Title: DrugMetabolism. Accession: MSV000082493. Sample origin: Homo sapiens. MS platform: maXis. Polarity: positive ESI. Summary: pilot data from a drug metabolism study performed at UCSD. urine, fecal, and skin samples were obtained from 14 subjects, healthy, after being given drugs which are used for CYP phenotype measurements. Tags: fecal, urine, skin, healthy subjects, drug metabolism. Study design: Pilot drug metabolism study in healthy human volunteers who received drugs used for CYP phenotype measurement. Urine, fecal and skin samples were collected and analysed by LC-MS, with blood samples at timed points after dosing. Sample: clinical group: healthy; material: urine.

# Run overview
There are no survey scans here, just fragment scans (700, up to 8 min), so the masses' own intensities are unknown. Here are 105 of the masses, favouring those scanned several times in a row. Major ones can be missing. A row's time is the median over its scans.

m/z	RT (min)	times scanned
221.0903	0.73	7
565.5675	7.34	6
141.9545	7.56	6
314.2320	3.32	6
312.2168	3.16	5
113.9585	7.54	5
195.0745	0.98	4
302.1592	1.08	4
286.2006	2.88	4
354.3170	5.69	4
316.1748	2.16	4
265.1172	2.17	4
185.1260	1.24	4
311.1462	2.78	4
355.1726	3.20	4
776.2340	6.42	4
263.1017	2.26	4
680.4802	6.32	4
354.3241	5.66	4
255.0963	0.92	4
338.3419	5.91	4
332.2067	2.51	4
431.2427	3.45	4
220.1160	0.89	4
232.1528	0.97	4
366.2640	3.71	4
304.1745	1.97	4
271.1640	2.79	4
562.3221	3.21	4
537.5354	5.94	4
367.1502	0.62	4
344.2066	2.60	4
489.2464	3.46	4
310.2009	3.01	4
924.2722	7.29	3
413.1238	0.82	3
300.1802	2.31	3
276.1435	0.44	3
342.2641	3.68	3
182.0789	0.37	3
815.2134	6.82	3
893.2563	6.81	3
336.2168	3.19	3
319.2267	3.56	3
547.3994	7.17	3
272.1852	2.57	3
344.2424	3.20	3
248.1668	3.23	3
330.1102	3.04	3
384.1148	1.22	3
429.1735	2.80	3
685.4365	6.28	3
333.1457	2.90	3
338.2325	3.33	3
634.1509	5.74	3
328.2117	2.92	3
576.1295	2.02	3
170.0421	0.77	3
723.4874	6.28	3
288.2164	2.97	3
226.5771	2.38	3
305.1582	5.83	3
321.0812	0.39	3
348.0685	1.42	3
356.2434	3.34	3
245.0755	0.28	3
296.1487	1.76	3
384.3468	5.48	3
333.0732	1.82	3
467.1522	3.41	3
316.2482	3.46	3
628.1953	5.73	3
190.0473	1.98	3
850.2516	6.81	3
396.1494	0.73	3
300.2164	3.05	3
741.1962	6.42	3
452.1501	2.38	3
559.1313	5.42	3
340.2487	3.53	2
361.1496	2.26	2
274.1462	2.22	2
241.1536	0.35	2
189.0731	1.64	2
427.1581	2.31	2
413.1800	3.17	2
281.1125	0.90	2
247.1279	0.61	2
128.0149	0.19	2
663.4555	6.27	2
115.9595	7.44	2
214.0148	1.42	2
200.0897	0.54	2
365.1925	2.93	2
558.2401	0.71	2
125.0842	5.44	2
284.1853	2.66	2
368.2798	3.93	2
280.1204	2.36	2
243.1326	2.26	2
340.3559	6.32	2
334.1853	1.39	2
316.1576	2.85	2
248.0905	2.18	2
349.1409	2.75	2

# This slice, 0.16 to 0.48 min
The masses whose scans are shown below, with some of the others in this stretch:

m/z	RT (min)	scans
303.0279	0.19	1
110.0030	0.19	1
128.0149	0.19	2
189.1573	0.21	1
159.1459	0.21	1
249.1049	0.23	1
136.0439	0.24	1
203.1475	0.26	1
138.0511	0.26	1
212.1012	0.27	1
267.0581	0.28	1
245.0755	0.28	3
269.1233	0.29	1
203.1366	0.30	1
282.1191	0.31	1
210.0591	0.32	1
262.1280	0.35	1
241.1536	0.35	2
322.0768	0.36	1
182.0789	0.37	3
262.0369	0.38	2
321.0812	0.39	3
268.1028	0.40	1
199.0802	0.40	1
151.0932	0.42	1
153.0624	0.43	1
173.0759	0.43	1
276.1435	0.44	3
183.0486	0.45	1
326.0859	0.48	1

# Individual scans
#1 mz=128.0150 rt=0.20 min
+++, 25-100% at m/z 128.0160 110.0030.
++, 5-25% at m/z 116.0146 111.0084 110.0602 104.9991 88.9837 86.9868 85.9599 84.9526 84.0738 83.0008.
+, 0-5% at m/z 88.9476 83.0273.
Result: Ion formula C5H6NOS+; adduct and structure open. A better scan would help confirm this.

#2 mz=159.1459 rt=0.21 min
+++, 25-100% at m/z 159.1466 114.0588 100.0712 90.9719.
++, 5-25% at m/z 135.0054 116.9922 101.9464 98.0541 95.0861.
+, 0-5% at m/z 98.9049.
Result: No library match. No formula scored well. Neutral losses: C3H9N to 100.0712.

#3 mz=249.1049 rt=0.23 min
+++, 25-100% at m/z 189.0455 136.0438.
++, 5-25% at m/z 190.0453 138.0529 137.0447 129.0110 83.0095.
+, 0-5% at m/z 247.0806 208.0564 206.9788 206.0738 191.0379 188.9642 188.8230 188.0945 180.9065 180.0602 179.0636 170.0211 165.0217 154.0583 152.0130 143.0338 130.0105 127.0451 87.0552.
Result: Tentative composition C8H14N6NaO2+. A better scan would help confirm this. Much of the strong signal is not assigned to this ion.

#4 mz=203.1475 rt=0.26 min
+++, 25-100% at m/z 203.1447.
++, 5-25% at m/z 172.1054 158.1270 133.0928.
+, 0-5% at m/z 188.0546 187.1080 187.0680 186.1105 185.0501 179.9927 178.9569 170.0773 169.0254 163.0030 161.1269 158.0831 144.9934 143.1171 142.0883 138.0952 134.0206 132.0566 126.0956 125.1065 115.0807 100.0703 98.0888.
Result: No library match. No formula scored well. Neutral losses: CH5N to 172.1054, CH3NO to 158.1270.

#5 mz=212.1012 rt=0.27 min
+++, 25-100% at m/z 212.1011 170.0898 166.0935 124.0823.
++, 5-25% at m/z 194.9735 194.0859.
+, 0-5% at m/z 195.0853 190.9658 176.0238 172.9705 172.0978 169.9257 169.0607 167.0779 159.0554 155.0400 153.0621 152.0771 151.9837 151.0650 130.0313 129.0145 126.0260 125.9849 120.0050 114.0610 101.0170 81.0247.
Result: Ion formula C9H14N3O3+; adduct and structure open. A better scan would help confirm this.

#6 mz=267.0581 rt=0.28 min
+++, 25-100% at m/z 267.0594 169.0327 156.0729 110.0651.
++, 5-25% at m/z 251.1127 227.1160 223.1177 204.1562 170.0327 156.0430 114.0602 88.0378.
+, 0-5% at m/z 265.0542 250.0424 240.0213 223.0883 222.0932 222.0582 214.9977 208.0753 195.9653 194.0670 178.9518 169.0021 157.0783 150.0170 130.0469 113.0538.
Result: Ion formula C9H12N2NaO6+; adduct and structure open. This ion alone may not settle the call.

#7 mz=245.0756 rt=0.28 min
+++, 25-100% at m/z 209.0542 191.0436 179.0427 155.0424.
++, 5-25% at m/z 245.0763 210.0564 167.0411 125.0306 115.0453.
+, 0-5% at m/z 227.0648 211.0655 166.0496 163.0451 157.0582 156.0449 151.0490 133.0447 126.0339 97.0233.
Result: Pseudouridine, C9H12N2O6, [M+H]+, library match (level 2). SMILES C1(O)C(CO)OC(c2cnc(O)nc2O)C1O.
Annotated peaks:
- 151.0490 C7H7N2O2+ (C2H6O4 lost)
- 166.0496 C8H8NO3+ (CH5NO3 lost)
- 179.0427 C8H7N2O3+
- 191.0436 C9H7N2O3+ (3 H2O lost)
- 209.0542 C9H9N2O4+ (2 H2O lost)
- 227.0648 C9H11N2O5+ (H2O lost)
- 245.0763 C9H13N2O6+ precursor

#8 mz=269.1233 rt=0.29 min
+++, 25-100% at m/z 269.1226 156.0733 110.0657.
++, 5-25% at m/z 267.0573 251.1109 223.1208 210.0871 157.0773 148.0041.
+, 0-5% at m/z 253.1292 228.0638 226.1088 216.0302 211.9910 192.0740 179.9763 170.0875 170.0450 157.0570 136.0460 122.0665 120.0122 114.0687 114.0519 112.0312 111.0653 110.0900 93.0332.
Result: Tentative composition C11H17N4O4+. A better scan would help confirm this. Much of the strong signal is not assigned to this ion.

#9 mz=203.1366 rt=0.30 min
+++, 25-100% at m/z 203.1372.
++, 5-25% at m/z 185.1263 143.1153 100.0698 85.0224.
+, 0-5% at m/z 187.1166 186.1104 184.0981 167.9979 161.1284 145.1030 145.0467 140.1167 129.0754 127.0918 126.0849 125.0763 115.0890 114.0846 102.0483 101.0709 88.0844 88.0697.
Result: Likely formula C9H18N2O3 ([M+H]+, ion C9H19N2O3+).

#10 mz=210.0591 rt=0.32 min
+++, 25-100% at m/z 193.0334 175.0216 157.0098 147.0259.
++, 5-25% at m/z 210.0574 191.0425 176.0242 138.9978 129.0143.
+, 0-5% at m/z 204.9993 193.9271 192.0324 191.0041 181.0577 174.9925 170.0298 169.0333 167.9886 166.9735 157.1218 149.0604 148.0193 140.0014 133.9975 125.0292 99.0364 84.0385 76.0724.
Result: Tentative composition C6H12NO7+. This ion alone may not settle the call. Confidence 0.50.
Annotated peaks:
- 175.0216 C6H7O6+ (H2O + NH3 lost)
- 193.0334 C6H9O7+ (NH3 lost)
- 210.0574 C6H12NO7+ precursor

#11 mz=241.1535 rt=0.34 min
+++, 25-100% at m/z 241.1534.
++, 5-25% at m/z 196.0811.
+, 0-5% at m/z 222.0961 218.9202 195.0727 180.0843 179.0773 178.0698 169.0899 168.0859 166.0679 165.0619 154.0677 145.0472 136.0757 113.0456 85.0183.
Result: Tentative composition C12H21N2O3+.

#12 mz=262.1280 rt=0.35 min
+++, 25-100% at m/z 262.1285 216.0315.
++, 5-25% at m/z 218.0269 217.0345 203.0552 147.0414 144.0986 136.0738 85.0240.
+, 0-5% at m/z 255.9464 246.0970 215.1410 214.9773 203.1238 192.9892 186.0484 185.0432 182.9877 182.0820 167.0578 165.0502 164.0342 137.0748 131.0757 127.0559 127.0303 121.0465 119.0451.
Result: Tentative composition C11H20NO6+. This ion alone may not settle the call.

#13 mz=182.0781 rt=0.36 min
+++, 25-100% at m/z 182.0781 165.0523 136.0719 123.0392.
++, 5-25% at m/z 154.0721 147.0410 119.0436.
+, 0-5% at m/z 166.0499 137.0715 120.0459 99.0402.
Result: Tentative composition C7H13NNaO3+. A better scan would help confirm this. Confidence 0.73.
Annotated peaks:
- 136.0719 C6H11NNaO+ (CH2O2 lost)
- 165.0523 C7H10NaO3+ (NH3 lost)
- 182.0781 C7H13NNaO3+ precursor

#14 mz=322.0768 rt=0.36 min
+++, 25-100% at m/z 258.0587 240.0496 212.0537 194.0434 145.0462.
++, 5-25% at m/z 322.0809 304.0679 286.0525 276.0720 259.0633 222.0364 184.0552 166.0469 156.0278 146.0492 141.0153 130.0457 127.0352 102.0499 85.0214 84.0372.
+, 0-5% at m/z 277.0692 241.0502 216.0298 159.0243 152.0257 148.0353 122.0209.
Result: Likely formula C11H15NO10 ([M+H]+, ion C11H16NO10+). Confidence 0.92. Likely class: Carboxylic acids and derivatives.
Annotated peaks:
- 156.0278 C6H6NO4+ (C5H10O6 lost)
- 194.0434 C9H8NO4+
- 212.0537 C9H10NO5+ (C2H6O5 lost)
- 240.0496 C10H10NO6+
- 258.0587 C10H12NO7+ (CH2O2 + H2O lost)
- 276.0720 C10H14NO8+ (CH2O2 lost)
- 286.0525 C11H12NO8+ (2 H2O lost)
- 304.0679 C11H14NO9+ (H2O lost)
Ranked candidates for C11H15NO10 [M+H]+:
- O=C(O)CCC(NC(=O)CC(O)(CC(=O)O)C(=O)O)C(=O)O (0.14)
- O=C(O)CCC(NC(CC(C(=O)O)C(=O)O)C(=O)O)C(=O)O (in silico) (0.05)
- something else (0.81)

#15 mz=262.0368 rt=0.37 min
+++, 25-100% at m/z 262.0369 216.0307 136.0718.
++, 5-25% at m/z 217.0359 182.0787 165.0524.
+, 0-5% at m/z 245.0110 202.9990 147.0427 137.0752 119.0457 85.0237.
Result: [M+H]+ of C9H11NO6S, probably tyrosine O-sulfate, NC(Cc1ccc(OS(=O)(=O)O)cc1)C(=O)O. Confidence 0.73.
Annotated peaks:
- 165.0524 C9H9O3+ (H3NO3S lost)
- 182.0787 C9H12NO3+ (*Oc1ccc(CC(N)C(=O)O)cc1)
- 216.0307 C8H10NO4S+ (CH2O2 lost)
- 245.0110 C9H9O6S+ (NH3 lost)
- 262.0369 C9H12NO6S+ precursor
Ranked candidates for C9H11NO6S [M+H]+:
- tyrosine O-sulfate, NC(Cc1ccc(OS(=O)(=O)O)cc1)C(=O)O (0.73)
- something else (0.27)

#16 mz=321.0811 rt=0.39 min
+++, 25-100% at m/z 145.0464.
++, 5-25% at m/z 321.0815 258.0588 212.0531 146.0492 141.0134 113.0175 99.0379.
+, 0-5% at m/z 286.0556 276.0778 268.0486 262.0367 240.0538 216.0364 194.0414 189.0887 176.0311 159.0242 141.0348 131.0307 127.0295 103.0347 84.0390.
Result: Tentative composition C12H17O10+. Much of the strong signal is not assigned to this ion.

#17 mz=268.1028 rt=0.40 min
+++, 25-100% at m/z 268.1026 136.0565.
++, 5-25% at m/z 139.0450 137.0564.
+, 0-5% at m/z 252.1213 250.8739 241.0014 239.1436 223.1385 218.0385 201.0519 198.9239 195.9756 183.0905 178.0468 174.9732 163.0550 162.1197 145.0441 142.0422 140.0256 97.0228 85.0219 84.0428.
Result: Ion formula C10H14N5O4+; adduct and structure open. A better scan would help confirm this. Much of the strong signal is not assigned to this ion.

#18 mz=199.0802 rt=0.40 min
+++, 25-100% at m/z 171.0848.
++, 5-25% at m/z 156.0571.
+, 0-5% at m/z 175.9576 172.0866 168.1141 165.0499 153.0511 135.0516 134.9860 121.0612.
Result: Tentative composition C7H11N4O3+. A better scan would help confirm this.

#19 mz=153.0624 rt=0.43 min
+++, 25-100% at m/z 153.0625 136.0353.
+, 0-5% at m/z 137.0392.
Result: Tentative composition C5H10N2NaO2+. A better scan would help confirm this. Confidence 0.78.
Annotated peaks:
- 136.0353 C5H7NNaO2+ (NH3 lost)
- 153.0625 C5H10N2NaO2+ precursor

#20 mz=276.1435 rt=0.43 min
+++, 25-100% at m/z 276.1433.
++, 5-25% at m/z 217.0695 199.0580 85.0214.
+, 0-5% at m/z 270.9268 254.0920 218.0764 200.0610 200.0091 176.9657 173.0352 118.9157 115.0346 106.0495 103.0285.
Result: Tentative composition C12H22NO6+. Confidence 0.86.
Annotated peaks:
- 106.0495 C3H8NO3+ (C9H14O3 lost)
- 199.0580 C9H11O5+
- 217.0695 C9H13O6+ (C3H9N lost)
- 276.1433 C12H22NO6+ precursor

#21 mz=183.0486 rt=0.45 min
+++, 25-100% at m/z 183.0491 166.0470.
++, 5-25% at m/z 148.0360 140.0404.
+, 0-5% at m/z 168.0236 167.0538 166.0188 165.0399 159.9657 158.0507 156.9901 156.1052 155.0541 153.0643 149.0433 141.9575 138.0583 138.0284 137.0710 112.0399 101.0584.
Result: Tentative composition C6H7N4O3+. Confidence 0.64.
Annotated peaks:
- 112.0399 C5H6NO2+ (CHN3O lost)
- 155.0541 C5H7N4O2+ (CO lost)
- 165.0399 C6H5N4O2+ (H2O lost)
- 183.0491 C6H7N4O3+ precursor
Ranked candidates for C6H6N4O3 [M+H]+:
- Cn1c(=O)[nH]c(=O)c2c1ncn2O (in silico) (0.09)
- 3-hydroxy-9-methylpurine-2,6-dione, Cn1cnc2c(=O)[nH]c(=O)n(O)c21 (0.09)
- 3-hydroxy-7-methylpurine-2,6-dione, Cn1cnc2c1c(=O)[nH]c(=O)n2O (0.05)
- something else (0.77)

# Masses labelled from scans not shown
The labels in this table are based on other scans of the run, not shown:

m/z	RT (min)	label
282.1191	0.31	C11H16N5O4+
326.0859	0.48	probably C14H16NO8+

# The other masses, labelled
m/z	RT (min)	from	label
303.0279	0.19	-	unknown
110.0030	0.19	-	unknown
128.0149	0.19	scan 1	probably C5H6NOS+
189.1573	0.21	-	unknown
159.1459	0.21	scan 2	unknown
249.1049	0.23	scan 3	tentatively C8H14N6NaO2+ (the spectrum may be mixed)
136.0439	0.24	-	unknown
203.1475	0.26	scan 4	unknown
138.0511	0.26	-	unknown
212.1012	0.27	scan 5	probably C9H14N3O3+
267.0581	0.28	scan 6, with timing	probably [M+Na]+ of the molecule that gives 245.0755 (putatively Pseudouridine)
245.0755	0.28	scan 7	putatively Pseudouridine, C9H12N2O6 [M+H]+
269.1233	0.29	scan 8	tentatively C11H17N4O4+ (the spectrum may be mixed)
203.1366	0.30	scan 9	probably C9H18N2O3 [M+H]+
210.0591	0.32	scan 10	tentatively C6H12NO7+
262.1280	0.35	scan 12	tentatively C11H20NO6+
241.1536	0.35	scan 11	tentatively C12H21N2O3+
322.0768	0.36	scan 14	probably C11H15NO10 [M+H]+
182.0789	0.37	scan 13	tentatively C7H13NNaO3+
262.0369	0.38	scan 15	likely tyrosine O-sulfate, C9H11NO6S [M+H]+
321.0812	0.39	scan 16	tentatively C12H17O10+ (the spectrum may be mixed)
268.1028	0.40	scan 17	probably C10H14N5O4+ (the spectrum may be mixed)
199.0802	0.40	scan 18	tentatively C7H11N4O3+
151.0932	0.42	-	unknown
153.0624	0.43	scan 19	tentatively C5H10N2NaO2+
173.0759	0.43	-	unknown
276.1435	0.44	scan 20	tentatively C12H22NO6+
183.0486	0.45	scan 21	tentatively C6H7N4O3+

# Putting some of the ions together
- At 0.28 min, 2 masses probably come from one molecule, putatively Pseudouridine (C9H12N2O6): 245.0755 [M+H]+ and 267.0581 [M+Na]+.